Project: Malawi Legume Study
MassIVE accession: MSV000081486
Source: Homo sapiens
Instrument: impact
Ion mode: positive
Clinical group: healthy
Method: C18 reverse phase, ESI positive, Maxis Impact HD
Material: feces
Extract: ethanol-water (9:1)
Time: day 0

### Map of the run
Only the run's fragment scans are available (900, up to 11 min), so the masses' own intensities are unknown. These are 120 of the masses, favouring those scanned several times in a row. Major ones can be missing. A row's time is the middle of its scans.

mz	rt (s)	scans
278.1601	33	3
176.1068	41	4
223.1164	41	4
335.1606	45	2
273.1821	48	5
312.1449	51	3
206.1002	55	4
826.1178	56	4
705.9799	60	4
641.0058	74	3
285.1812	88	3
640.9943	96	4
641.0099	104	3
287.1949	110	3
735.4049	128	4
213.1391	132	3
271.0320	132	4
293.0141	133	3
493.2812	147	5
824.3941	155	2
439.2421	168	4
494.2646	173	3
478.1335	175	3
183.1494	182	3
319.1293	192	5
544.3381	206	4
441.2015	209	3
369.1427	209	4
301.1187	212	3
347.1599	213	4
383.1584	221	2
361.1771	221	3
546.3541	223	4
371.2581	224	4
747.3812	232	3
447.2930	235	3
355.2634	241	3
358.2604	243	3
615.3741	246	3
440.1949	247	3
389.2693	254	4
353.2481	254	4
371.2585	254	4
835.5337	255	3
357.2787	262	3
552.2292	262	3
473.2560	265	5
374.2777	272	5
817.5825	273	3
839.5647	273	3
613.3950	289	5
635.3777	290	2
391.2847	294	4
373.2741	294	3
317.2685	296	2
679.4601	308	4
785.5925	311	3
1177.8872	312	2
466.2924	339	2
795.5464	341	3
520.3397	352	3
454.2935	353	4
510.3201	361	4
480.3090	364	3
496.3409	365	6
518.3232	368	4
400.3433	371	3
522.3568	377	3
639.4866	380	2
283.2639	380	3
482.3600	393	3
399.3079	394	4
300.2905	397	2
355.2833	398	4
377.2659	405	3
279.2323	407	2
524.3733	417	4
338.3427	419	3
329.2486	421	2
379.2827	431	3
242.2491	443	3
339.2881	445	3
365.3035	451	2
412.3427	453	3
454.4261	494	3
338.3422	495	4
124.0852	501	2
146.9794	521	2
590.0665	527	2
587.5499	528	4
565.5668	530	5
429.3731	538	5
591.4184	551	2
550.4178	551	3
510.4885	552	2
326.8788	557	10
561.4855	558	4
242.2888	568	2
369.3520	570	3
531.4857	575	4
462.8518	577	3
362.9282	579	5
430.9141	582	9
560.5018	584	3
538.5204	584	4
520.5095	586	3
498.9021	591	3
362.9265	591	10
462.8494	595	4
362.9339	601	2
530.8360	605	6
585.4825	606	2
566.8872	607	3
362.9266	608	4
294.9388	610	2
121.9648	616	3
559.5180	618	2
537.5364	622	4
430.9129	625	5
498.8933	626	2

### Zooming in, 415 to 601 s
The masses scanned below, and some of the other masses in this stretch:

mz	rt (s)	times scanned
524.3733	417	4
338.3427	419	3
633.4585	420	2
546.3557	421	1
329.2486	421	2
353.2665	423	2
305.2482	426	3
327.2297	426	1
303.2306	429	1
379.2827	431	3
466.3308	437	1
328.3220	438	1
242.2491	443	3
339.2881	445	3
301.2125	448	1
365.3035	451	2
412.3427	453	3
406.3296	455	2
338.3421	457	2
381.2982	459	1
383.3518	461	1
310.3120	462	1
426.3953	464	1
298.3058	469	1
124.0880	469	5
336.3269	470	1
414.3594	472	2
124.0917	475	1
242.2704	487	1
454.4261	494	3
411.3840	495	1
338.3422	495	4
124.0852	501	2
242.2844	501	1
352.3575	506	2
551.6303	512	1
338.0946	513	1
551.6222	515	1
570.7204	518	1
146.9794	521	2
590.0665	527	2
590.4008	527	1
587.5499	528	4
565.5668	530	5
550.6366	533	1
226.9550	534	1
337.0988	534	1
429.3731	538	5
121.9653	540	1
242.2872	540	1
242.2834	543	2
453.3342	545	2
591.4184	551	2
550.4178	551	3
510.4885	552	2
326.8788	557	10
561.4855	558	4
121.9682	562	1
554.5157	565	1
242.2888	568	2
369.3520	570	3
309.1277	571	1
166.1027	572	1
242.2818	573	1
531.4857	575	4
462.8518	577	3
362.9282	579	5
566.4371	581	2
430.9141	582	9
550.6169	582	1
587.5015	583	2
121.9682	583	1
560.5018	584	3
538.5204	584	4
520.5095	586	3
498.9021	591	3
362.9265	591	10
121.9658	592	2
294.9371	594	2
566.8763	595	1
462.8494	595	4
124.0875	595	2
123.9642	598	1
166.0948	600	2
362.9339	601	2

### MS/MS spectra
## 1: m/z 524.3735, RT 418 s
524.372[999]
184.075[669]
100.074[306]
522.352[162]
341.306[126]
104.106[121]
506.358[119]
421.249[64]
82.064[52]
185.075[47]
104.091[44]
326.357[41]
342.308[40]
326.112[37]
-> Level 3: LPC 18:0 | C26H54NO7P | [M+H]+.
Peaks:
  82.064 C5H8N+
  104.106 C5H14NO+
  341.306 C21H41O3+ loss of C5H14NO4P
  506.358 C26H53NO6P+ loss of H2O
  524.372 precursor

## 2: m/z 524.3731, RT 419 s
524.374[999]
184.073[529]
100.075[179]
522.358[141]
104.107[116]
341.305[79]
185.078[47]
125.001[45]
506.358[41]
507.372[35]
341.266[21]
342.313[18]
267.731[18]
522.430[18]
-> LPC 18:0, C26H54NO7P, [M+H]+; lysophosphatidylcholine by its class-specific fragments.
Peaks:
  100.075 C5H10NO+
  104.107 C5H14NO+
  125.001 C2H6O4P+
  184.073 C5H15NO4P+
  341.305 C21H41O3+ loss of C5H14NO4P
  506.358 C26H53NO6P+ loss of H2O
  524.374 precursor

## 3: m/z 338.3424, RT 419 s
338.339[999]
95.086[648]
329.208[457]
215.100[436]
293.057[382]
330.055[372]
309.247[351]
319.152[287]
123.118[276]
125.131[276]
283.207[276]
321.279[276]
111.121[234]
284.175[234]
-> Ion formula probably C22H44NO+.

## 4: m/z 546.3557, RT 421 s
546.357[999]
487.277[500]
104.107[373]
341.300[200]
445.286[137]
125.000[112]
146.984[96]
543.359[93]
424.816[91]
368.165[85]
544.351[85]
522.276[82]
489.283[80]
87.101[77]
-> Elutes with scan 1, and together they fit one molecule, C26H54NO7P, as [M+H]+ there and [M+Na]+ here. Likely the lipid LPC 18:0 (C26H54NO7P, [M+Na]+).

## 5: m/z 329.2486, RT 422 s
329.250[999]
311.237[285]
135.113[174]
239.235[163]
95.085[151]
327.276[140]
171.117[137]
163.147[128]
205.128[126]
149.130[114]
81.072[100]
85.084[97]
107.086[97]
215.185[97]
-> The ion is C22H33O2+.

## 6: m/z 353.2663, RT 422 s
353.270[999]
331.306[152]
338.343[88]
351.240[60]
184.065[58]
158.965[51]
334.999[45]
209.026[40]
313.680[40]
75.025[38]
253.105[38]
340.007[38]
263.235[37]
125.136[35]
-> Ion formula probably C21H37O4+. A better scan would help confirm this.

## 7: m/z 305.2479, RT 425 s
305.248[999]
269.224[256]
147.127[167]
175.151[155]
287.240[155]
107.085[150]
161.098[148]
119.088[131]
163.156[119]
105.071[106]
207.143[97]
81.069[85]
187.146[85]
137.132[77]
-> The ion is C20H33O2+.

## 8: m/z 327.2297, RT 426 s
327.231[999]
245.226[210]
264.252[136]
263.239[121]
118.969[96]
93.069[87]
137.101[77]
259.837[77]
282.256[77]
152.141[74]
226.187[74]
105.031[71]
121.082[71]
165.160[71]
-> Ion formula probably C22H31O2+. A better scan would help confirm this.

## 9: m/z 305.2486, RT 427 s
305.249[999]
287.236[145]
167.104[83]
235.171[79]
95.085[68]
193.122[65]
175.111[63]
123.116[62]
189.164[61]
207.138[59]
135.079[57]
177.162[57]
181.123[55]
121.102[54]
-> The ion is C20H33O2+. Confidence 1.00.
Peaks:
  95.085 C7H11+
  121.102 C9H13+ loss of C11H20O2
  123.116 C9H15+ loss of C11H18O2
  175.111 C12H15O+ loss of C8H18O
  181.123 C11H17O2+ loss of C9H16
  189.164 C14H21+ loss of C6H12O2
  193.122 C12H17O2+ loss of C8H16
  207.138 C13H19O2+ loss of C7H14
  235.171 C15H23O2+ loss of C5H10
  287.236 C20H31O+ loss of H2O
  305.249 precursor

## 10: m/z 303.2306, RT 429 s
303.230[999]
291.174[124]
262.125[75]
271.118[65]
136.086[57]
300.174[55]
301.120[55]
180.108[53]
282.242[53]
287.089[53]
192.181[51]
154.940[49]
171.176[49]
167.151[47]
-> Ion formula probably C20H31O2+. A better scan would help confirm this.

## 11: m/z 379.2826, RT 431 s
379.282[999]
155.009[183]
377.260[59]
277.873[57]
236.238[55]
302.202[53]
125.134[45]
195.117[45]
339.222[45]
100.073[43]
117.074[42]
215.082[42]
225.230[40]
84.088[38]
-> Ion formula probably C23H39O4+. A better scan would help confirm this.

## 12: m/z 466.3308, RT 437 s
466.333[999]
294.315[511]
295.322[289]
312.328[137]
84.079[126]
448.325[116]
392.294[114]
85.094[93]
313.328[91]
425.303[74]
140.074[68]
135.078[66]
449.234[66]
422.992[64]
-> A weak lead: LPE O-18:1, C23H48NO6P, [M+H]+. Confidence 0.64.
Peaks:
  294.315 C20H40N+ loss of C3H9O6P
  312.328 C20H42NO+ loss of C3H7O5P
  392.294 C20H43NO4P+ loss of C3H6O2
  425.303 C21H46O6P+ loss of C2H3N
  466.333 precursor

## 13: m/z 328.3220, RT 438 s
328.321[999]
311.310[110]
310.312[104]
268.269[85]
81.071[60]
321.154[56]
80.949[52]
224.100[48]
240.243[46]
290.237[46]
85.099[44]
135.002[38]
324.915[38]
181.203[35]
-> Ion formula probably C20H42NO2+.

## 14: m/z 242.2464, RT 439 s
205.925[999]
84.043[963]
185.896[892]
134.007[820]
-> Ion formula probably C15H32NO+. A better scan would help confirm this.

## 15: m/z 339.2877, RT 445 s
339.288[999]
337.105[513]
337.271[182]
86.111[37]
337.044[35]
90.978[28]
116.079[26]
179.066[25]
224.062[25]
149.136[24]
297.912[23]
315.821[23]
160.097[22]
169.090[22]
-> Ion formula probably C21H39O3+. A better scan would help confirm this.

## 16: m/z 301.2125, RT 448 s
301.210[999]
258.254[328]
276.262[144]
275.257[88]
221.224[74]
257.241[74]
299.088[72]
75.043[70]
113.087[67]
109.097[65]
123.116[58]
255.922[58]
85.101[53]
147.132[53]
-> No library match. Formula: undetermined. Fragments with one fitting formula: 85.101 C6H13+, 75.043 C3H7O2+.

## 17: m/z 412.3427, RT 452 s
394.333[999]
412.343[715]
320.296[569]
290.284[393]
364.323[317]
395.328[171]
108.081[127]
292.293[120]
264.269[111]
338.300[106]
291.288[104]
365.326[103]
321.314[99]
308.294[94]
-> Ion formula probably C24H46NO4+. Confidence 0.84.
Peaks:
  108.081 C7H10N+
  264.269 C18H34N+ loss of C6H12O4
  290.284 C20H36N+ loss of C4H10O4
  308.294 C20H38NO+ loss of C4H8O3
  320.296 C21H38NO+ loss of C3H8O3
  321.314 C22H41O+ loss of C2H5NO3
  364.323 C23H42NO2+ loss of CH4O2
  394.333 C24H44NO3+ loss of H2O
  412.343 precursor

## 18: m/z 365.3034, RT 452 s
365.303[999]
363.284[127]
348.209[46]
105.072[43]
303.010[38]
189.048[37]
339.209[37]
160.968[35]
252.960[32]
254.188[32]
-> Ion formula probably C23H41O3+. A better scan would help confirm this.

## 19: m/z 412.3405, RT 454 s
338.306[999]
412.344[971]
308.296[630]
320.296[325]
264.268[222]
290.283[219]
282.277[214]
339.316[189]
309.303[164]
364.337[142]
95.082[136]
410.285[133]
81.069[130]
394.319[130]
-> Ion formula probably C24H46NO4+. A better scan would help confirm this. Confidence 0.88.
Peaks:
  81.069 C6H9+
  264.268 C18H34N+ loss of C6H12O4
  282.277 C18H36NO+ loss of C6H10O3
  290.283 C20H36N+ loss of C4H10O4
  308.296 C20H38NO+ loss of C4H8O3
  320.296 C21H38NO+ loss of C3H8O3
  338.306 C21H40NO2+ loss of C3H6O2
  412.344 precursor

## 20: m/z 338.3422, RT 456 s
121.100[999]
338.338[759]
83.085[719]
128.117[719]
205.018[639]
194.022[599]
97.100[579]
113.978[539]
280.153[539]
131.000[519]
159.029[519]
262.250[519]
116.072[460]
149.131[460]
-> The ion is C22H44NO+.

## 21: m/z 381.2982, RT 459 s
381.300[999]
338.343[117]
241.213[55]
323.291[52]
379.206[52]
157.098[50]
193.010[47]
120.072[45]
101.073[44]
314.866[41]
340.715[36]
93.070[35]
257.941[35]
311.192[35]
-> Ion formula probably C23H41O4+. A better scan would help confirm this.

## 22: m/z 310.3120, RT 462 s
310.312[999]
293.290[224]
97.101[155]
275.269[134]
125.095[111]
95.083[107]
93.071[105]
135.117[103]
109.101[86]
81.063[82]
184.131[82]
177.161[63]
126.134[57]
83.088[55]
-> Ion formula probably C20H40NO+.

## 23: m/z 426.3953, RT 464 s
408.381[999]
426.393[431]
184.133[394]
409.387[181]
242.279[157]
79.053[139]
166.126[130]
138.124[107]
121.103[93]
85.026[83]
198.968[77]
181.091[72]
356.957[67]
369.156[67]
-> The ion is C26H52NO3+. A better scan would help confirm this. Confidence 0.93.
Peaks:
  184.133 C10H18NO2+
  408.381 C26H50NO2+ loss of H2O
  426.393 precursor

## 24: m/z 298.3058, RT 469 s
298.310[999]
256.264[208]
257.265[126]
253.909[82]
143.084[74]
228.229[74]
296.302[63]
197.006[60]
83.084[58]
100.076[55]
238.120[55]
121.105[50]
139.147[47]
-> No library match. Formula: undetermined. Fragments with one fitting formula: 83.084 C6H11+.

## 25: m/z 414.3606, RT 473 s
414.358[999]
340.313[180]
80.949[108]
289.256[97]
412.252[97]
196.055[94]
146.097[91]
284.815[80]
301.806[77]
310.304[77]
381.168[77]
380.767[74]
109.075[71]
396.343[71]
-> Ion formula probably C24H48NO4+. A better scan would help confirm this.

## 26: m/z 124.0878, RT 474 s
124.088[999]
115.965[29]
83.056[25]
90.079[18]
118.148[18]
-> Ion formula probably C6H10N3+. A better scan would help confirm this.

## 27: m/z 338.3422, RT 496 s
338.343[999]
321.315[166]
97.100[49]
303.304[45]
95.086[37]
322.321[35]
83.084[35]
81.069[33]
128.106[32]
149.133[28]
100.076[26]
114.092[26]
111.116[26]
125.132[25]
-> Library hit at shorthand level: FA 22:1 amide | C22H43NO | [M+H]+. Belongs to fatty acid amide.
Peaks:
  81.069 C6H9+
  83.084 C6H11+
  95.086 C7H11+
  97.100 C7H13+
  100.076 C5H10NO+
  111.116 C8H15+
  114.092 C6H12NO+
  125.132 C9H17+
  128.106 C7H14NO+
  149.133 C11H17+
  303.304 C22H39+ loss of H2O + NH3
  321.315 C22H41O+ loss of NH3
  338.343 precursor

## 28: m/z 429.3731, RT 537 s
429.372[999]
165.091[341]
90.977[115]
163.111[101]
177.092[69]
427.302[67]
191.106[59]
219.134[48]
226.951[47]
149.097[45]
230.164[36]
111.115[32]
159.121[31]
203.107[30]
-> The ion is C29H49O2+. Confidence 0.98.
Peaks:
  149.097 C10H13O+
  163.111 C11H15O+
  165.091 C10H13O2+
  177.092 C11H13O2+
  191.106 C12H15O2+
  203.107 C13H15O2+
  429.372 precursor

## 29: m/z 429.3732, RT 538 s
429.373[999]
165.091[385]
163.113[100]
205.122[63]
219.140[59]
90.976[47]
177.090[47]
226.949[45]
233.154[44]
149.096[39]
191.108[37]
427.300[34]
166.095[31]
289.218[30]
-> Ion formula probably C29H49O2+. Confidence 0.82. Class: Prenol lipids.
Peaks:
  149.096 C10H13O+
  163.113 C11H15O+
  165.091 C10H13O2+
  177.090 C11H13O2+
  191.108 C12H15O2+
  205.122 C13H17O2+
  219.140 C14H19O2+
  233.154 C15H21O2+ loss of C14H28
  289.218 C19H29O2+ loss of C10H20
  429.373 precursor

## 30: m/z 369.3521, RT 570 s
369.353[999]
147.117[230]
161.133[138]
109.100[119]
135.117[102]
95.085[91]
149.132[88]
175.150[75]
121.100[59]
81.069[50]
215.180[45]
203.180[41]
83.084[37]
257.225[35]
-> The ion is C27H45+. Confidence 1.00. Class: Steroids and steroid derivatives.
Peaks:
  81.069 C6H9+
  83.084 C6H11+
  95.085 C7H11+
  109.100 C8H13+
  121.100 C9H13+
  135.117 C10H15+
  147.117 C11H15+
  149.132 C11H17+
  161.133 C12H17+
  175.150 C13H19+ loss of C14H26
  203.180 C15H23+ loss of C12H22
  215.180 C16H23+ loss of C11H22
  257.225 C19H29+ loss of C8H16
  369.353 precursor

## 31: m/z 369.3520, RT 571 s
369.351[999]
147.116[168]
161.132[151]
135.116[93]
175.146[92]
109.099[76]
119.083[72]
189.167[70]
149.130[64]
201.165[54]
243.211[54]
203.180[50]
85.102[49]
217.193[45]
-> The ion is C27H45+. Confidence 1.00. Class: Steroids and steroid derivatives.
Peaks:
  85.102 C6H13+
  135.116 C10H15+
  147.116 C11H15+
  161.132 C12H17+
  201.165 C15H21+ loss of C12H24
  203.180 C15H23+ loss of C12H22
  243.211 C18H27+ loss of C9H18
  369.351 precursor

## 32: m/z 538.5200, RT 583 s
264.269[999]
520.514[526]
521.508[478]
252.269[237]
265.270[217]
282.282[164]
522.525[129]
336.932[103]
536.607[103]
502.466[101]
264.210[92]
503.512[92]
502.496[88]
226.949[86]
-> Cer 18:1;O2/16:0, C34H67NO3, [M+H]+; ceramide by its class-specific fragments.
Peaks:
  252.269 C17H34N+
  264.269 C18H34N+
  502.496 C34H64NO+ loss of 2 H2O

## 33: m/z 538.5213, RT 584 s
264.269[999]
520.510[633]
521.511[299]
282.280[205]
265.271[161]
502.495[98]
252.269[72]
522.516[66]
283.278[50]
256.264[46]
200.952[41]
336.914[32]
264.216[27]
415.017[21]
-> [M+H]+ of Cer 18:1;O2/16:0, C34H67NO3 (rule-based lipid annotation). Double-bond positions are not determined.
Peaks:
  252.269 C17H34N+
  256.264 C16H34NO+
  264.269 C18H34N+
  282.280 C18H36NO+
  502.495 C34H64NO+ loss of 2 H2O
  520.510 C34H66NO2+ loss of H2O

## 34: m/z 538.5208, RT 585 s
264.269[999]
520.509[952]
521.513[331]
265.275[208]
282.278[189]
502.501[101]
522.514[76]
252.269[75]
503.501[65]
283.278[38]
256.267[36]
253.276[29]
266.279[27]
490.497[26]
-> Cer 18:1;O2/16:0, C34H67NO3, [M+H]+; ceramide by its class-specific fragments.
Peaks:
  252.269 C17H34N+
  264.269 C18H34N+
  282.278 C18H36NO+
  502.501 C34H64NO+ loss of 2 H2O
  520.509 C34H66NO2+ loss of H2O

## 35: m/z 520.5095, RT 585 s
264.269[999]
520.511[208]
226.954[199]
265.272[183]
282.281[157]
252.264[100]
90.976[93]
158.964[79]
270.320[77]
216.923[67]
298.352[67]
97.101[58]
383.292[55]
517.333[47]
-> Elutes with scan 32, and together they fit one molecule, C34H67NO3, as [M+H]+ there and [M+H-H2O]+ here. The ion is then C34H66NO2+.
Peaks:
  97.101 C7H13+
  264.269 C18H34N+
  282.281 C18H36NO+
  520.511 precursor

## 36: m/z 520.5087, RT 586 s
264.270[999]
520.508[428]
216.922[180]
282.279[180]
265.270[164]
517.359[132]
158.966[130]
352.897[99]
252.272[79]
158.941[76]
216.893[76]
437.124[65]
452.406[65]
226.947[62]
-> Elutes with scan 32, and the two masses fit one molecule, C34H67NO3, as [M+H]+ there and [M+H-H2O]+ here. That would make the ion C34H66NO2+.
Peaks:
  264.270 C18H34N+
  282.279 C18H36NO+
  520.508 precursor

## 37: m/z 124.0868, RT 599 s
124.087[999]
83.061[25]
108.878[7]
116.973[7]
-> The ion is C6H10N3+. Confidence 0.99.
Peaks:
  83.061 C4H7N2+ loss of C2H3N
  124.087 precursor

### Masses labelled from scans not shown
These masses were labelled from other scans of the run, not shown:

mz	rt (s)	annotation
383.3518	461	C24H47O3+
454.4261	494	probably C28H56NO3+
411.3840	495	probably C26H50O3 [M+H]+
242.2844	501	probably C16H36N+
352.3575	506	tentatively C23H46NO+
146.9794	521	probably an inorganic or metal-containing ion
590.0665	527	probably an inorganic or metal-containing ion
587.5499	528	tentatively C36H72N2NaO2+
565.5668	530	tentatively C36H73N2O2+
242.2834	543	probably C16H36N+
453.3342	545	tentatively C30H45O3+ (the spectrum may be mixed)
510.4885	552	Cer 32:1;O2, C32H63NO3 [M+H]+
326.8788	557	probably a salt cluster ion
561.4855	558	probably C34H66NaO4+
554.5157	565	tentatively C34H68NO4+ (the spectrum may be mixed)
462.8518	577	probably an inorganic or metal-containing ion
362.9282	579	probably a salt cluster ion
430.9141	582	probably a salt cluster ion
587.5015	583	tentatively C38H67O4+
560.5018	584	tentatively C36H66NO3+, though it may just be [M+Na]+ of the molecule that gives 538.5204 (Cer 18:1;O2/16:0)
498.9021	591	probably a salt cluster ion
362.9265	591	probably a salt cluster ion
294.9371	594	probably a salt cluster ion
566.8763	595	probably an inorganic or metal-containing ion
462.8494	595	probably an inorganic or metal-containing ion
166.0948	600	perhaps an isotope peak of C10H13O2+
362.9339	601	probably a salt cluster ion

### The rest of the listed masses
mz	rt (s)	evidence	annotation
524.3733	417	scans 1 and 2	LPC 18:0, C26H54NO7P [M+H]+
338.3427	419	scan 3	tentatively C22H44NO+
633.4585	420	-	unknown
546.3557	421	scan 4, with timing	probably [M+Na]+ of the molecule that gives 524.3733 (LPC 18:0)
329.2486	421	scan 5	probably C22H33O2+
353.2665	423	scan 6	tentatively C21H37O4+
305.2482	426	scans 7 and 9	probably C20H33O2+
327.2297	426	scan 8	tentatively C22H31O2+
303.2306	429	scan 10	tentatively C20H31O2+
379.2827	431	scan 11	tentatively C23H39O4+
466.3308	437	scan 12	tentatively LPE O-18:1, C23H48NO6P [M+H]+
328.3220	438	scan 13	tentatively C20H42NO2+
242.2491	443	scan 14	tentatively C15H32NO+
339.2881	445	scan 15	tentatively C21H39O3+
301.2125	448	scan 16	unknown
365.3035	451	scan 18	tentatively C23H41O3+
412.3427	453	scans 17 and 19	tentatively C24H46NO4+
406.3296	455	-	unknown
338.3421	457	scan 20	probably C22H44NO+
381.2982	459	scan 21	tentatively C23H41O4+
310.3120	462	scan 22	tentatively C20H40NO+
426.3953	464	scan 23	probably C26H52NO3+
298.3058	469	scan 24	unknown
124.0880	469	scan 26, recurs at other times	tentatively C6H10N3+ (perhaps background, or a peak's tail)
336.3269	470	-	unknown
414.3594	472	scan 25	tentatively C24H48NO4+
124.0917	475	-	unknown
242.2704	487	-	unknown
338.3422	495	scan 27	putatively FA 22:1 amide, C22H43NO [M+H]+, usually a lab contaminant
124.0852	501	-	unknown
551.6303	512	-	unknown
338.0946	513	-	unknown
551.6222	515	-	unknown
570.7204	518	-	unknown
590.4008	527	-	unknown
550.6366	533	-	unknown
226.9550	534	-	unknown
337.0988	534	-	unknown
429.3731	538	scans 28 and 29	C29H49O2+
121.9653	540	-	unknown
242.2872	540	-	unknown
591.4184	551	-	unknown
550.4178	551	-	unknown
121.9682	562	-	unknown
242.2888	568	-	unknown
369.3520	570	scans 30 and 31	C27H45+
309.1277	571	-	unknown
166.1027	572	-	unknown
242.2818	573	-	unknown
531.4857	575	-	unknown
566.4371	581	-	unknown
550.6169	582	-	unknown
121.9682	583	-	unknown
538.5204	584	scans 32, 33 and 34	Cer 18:1;O2/16:0, C34H67NO3 [M+H]+
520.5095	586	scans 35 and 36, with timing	probably [M+H-H2O]+ of the molecule that gives 538.5204 (Cer 18:1;O2/16:0)
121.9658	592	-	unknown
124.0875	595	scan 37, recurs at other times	C6H10N3+ (perhaps background, or a peak's tail)
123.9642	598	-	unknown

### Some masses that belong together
- At 417 s, 2 masses probably come from one molecule, LPC 18:0 (C26H54NO7P): 524.3733 [M+H]+ and 546.3557 [M+Na]+.
- At 584 s, 2 masses probably come from one molecule, Cer 18:1;O2/16:0 (C34H67NO3): 538.5204 [M+H]+ and 520.5095 [M+H-H2O]+.